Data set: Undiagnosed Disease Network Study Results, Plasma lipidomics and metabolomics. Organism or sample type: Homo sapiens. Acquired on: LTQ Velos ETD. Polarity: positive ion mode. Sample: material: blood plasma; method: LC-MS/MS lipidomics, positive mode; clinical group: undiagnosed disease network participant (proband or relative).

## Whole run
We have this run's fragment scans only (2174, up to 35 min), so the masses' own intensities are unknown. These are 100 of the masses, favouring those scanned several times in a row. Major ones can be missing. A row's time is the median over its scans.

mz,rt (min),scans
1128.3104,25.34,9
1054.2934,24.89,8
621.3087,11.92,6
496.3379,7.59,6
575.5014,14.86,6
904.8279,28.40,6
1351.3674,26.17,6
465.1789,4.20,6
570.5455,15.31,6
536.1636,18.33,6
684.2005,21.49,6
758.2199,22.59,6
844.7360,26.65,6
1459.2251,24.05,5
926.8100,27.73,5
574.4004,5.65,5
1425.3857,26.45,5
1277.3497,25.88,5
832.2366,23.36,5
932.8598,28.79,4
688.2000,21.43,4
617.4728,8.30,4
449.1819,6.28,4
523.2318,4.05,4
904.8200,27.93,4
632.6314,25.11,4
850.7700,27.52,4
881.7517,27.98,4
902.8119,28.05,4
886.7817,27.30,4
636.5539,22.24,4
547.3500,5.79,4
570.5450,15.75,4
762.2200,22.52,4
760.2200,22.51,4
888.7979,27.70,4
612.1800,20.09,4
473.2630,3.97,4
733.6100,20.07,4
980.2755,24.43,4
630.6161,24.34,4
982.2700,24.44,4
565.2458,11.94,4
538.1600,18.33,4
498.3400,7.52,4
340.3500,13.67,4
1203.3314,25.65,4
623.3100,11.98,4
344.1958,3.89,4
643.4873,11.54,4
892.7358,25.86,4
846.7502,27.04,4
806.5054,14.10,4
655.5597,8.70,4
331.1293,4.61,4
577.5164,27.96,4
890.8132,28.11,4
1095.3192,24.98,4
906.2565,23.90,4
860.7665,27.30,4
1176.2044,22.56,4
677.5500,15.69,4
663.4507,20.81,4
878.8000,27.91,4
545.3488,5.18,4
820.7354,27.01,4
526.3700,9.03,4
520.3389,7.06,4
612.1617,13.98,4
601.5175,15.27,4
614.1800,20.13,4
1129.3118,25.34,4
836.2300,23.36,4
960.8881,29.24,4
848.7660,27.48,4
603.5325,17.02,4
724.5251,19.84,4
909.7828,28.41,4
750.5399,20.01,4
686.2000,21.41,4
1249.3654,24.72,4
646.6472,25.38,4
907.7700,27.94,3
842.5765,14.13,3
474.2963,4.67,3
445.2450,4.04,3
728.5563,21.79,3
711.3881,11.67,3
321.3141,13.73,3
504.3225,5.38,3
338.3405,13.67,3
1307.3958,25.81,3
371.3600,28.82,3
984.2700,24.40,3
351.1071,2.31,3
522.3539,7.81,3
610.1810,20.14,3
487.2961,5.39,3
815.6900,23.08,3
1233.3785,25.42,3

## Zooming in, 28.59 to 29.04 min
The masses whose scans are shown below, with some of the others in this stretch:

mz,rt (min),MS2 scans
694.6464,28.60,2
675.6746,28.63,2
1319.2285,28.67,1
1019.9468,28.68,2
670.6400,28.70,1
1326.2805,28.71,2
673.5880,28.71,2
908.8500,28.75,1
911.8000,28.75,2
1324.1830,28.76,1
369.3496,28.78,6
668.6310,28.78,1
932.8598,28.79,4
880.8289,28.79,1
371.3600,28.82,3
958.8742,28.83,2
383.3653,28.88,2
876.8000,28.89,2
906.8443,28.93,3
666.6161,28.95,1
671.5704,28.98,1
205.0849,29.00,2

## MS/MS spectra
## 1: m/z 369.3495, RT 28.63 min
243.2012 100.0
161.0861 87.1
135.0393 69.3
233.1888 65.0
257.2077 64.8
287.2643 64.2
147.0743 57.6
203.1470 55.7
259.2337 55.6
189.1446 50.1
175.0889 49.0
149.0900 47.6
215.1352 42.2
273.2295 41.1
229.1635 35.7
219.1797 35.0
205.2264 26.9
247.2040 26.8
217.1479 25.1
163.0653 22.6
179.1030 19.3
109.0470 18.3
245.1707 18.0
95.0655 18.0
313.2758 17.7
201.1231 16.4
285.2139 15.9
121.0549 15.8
Ion formula C27H45+; adduct and structure open. This scan alone may not settle the call. Much of the strong signal is not assigned to this ion.

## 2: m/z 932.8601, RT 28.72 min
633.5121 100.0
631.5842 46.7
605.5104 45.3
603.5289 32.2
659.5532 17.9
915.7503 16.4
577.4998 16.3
Best ion formula, uncertain: C59H114NO6+. Much of the strong signal is not assigned to this ion.

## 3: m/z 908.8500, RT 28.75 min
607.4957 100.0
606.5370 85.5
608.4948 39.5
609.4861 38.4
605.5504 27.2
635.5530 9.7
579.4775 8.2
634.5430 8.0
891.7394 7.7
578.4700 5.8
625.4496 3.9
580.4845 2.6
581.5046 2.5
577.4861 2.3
Best ion formula, uncertain: C57H112NO6+. The selected precursor is its M+2 isotope peak.

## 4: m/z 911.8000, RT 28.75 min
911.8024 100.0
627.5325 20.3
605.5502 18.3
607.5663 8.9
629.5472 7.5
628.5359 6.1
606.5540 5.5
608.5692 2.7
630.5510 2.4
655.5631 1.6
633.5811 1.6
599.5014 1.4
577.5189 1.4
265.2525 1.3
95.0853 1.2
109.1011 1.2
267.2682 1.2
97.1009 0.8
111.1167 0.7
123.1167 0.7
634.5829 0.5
Ion C57H108NaO6+, likely [M+Na]+ of C57H108O6; structure open. (p = 0.87).
Peak assignments:
- 95.0853 = C7H11+
- 109.1011 = C8H13+
- 265.2525 = C18H33O+
- 267.2682 = C18H35O+
- 577.5189 = C37H69O4+
- 599.5014 = C37H68NaO4+
- 605.5502 = C39H73O4+
- 607.5663 = C39H75O4+
- 627.5325 = C39H72NaO4+
- 655.5631 = C41H76NaO4+
- 911.8024 = C57H108NaO6+ precursor

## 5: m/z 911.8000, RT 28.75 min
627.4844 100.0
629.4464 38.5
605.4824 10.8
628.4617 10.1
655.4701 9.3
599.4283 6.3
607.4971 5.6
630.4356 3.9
Ion formula C57H108NaO6+; adduct and structure open. Another ion of the same compound would help confirm this. Much of the strong signal is not assigned to this ion.

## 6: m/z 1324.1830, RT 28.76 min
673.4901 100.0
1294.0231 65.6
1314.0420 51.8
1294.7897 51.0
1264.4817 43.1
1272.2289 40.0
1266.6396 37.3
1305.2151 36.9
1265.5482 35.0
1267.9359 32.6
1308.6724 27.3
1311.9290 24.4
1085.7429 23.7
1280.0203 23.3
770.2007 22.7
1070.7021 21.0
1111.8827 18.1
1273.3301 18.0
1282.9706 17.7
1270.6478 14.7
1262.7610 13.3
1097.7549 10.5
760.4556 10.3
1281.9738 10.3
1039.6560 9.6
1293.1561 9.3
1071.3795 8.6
Ion formula C90H156NaO4+; adduct and structure open. Another ion of the same compound would help confirm this.

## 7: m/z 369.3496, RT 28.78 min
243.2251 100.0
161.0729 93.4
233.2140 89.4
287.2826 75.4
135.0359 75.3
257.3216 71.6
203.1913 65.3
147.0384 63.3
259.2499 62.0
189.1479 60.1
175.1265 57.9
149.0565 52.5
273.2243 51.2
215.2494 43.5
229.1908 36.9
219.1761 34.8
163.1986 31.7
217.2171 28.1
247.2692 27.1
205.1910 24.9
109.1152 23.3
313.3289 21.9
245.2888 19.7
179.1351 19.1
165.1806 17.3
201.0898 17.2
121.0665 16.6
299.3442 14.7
Ion formula C27H45+; adduct and structure open. This scan alone may not settle the call. Much of the strong signal is not assigned to this ion.

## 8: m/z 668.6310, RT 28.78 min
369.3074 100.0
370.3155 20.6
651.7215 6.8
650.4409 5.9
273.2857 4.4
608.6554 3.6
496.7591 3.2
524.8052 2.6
Ion formula C45H82NO2+; adduct and structure open. This scan alone may not settle the call. Much of the strong signal is not assigned to this ion.

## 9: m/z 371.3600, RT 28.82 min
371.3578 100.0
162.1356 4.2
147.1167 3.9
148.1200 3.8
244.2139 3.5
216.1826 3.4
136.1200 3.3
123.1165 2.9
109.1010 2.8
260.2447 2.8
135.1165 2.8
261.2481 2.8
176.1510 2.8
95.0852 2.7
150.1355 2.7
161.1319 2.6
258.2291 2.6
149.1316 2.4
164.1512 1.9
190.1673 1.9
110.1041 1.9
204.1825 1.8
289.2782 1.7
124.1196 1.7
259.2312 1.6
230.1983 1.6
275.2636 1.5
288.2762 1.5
Fragments with one fitting formula: 161.1319 C12H17+, 149.1316 C11H17+, 147.1167 C11H15+, 135.1165 C10H15+, 123.1165 C9H15+, 109.1010 C8H13+, 95.0852 C7H11+. Tentative formulas, best first: C22H47N2O2+, score 0.08. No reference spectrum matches.

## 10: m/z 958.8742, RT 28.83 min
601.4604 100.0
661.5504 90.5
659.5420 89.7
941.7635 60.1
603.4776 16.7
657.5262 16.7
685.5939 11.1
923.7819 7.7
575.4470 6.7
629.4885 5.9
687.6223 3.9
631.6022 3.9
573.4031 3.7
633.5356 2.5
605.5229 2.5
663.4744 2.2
Best ion formula, uncertain: C61H116NO6+. Much of the strong signal is not assigned to this ion.

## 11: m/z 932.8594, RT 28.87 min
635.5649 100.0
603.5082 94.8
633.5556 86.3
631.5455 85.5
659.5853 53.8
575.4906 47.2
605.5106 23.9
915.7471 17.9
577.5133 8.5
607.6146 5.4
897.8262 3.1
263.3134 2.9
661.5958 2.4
Ion formula C59H114NO6+; adduct and structure open. This scan alone may not settle the call. Much of the strong signal is not assigned to this ion.

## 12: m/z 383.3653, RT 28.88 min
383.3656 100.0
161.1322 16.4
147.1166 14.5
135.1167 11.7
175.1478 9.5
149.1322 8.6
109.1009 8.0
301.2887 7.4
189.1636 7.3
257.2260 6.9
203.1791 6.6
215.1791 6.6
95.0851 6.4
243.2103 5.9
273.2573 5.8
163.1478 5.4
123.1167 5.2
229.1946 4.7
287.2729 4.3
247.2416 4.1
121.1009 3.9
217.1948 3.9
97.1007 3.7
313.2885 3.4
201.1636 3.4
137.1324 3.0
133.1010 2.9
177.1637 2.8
Ion formula C28H47+; adduct and structure open. (p = 1.00).
Peak assignments:
- 95.0851 = C7H11+
- 97.1007 = C7H13+
- 109.1009 = C8H13+
- 121.1009 = C9H13+
- 123.1167 = C9H15+
- 133.1010 = C10H13+
- 135.1167 = C10H15+
- 137.1324 = C10H17+
- 147.1166 = C11H15+
- 149.1322 = C11H17+
- 161.1322 = C12H17+
- 163.1478 = C12H19+
- 175.1478 = C13H19+
- 177.1637 = C13H21+
- 189.1636 = C14H21+
- 201.1636 = C15H21+
- 203.1791 = C15H23+
- 215.1791 = C16H23+
- 217.1948 = C16H25+
- 229.1946 = C17H25+
- 243.2103 = C18H27+
- 247.2416 = C18H31+
- 257.2260 = C19H29+
- 273.2573 = C20H33+
- 287.2729 = C21H35+ (loss of C7H12)
- 301.2887 = C22H37+ (loss of C6H10)
- 313.2885 = C23H37+ (loss of C5H10)
- 383.3656 = C28H47+ precursor

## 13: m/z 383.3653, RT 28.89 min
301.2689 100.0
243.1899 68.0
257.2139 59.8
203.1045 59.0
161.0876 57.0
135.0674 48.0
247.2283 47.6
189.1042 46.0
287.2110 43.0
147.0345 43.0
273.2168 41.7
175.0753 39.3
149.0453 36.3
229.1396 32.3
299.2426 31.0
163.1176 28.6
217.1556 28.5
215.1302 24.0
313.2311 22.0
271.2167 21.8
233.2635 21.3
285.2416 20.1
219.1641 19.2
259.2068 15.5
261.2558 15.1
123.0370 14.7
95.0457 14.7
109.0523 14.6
Ion formula C28H47+; adduct and structure open. This scan alone may not settle the call. Much of the strong signal is not assigned to this ion.

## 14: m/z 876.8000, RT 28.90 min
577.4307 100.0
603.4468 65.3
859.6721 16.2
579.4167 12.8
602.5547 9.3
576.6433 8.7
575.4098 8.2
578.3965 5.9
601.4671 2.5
Best ion formula, uncertain: C55H106NO6+. Much of the strong signal is not assigned to this ion.

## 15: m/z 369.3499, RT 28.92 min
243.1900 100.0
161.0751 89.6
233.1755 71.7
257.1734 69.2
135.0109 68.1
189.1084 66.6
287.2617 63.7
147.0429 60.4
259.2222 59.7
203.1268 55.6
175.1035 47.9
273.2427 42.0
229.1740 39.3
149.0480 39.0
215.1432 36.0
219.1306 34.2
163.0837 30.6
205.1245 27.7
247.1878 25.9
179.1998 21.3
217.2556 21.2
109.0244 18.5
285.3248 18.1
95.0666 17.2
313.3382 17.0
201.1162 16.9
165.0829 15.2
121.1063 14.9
Ion formula C27H45+; adduct and structure open. This scan alone may not settle the call. Much of the strong signal is not assigned to this ion.

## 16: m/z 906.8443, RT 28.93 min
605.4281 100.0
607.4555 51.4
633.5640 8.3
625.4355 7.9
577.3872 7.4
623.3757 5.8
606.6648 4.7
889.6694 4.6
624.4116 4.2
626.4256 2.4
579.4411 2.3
Best ion formula, uncertain: C57H112NO6+. Much of the strong signal is not assigned to this ion.

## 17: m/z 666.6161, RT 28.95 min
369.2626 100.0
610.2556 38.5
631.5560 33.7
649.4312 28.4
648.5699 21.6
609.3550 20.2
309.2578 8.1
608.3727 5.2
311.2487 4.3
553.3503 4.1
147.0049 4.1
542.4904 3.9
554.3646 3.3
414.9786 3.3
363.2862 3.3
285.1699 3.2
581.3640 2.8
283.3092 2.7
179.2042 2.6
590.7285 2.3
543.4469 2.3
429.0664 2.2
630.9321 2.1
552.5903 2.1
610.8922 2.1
Ion formula C45H80NO2+; adduct and structure open. This scan alone may not settle the call. Much of the strong signal is not assigned to this ion.

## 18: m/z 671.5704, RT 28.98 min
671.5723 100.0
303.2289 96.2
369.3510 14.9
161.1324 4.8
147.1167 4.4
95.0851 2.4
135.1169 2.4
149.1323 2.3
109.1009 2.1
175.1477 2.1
[M+Na]+ of CE 18:2, C45H76O2; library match, given at the level the spectrum supports. The chain is known only by its carbons and double bonds.
Peak assignments:
- 161.1324 = C12H17+
- 303.2289 = C18H32NaO2+
- 369.3510 = C27H45+
- 671.5723 = C45H76NaO2+ precursor

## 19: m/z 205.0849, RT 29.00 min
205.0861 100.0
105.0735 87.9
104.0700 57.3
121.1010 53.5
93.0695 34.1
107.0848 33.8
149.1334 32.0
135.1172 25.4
Ion formula C12H13O3+; adduct and structure open. This scan alone may not settle the call.

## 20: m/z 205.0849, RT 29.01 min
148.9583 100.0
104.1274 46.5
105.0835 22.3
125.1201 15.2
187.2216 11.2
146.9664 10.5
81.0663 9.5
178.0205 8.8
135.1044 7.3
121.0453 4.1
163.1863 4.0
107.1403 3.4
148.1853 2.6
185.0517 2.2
Ion formula C12H13O3+; adduct and structure open. This scan alone may not settle the call. Much of the strong signal is not assigned to this ion.

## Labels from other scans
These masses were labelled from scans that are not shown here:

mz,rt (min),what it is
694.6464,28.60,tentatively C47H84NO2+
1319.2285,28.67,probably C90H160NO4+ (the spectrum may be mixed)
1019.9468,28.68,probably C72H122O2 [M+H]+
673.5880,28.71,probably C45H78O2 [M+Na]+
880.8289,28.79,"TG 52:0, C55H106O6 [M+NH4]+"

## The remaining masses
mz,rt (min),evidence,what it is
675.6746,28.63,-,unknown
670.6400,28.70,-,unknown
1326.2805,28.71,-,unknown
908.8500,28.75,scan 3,perhaps an isotope peak of C57H112NO6+
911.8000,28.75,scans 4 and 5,probably C57H108O6 [M+Na]+
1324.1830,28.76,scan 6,probably C90H156NaO4+
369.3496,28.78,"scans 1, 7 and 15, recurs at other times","probably C27H45+ (the spectrum may be mixed) (perhaps background, or a peak's tail)"
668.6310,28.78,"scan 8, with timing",probably [M+NH4]+ of the molecule that gives 673.5880 (C45H78O2)
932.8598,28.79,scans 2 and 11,tentatively C59H114NO6+ (the spectrum may be mixed)
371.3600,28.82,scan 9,unknown
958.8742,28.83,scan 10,tentatively C61H116NO6+ (the spectrum may be mixed)
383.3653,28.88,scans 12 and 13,C28H47+
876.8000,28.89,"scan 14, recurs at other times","tentatively C55H106NO6+ (the spectrum may be mixed) (perhaps background, or a peak's tail)"
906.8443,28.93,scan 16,tentatively C57H112NO6+ (the spectrum may be mixed)
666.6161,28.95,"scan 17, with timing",probably [M+NH4]+ of the molecule that gives 671.5704 (putatively CE 18:2)
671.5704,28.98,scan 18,"putatively CE 18:2, C45H76O2 [M+Na]+"
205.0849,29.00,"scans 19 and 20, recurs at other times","probably C12H13O3+ (perhaps background, or a peak's tail)"

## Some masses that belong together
- At 28.71 min, 2 masses probably come from one molecule, C45H78O2: 673.5880 [M+Na]+ and 668.6310 [M+NH4]+.
- At 28.98 min, 2 masses probably come from one molecule, putatively CE 18:2 (C45H76O2): 671.5704 [M+Na]+ and 666.6161 [M+NH4]+.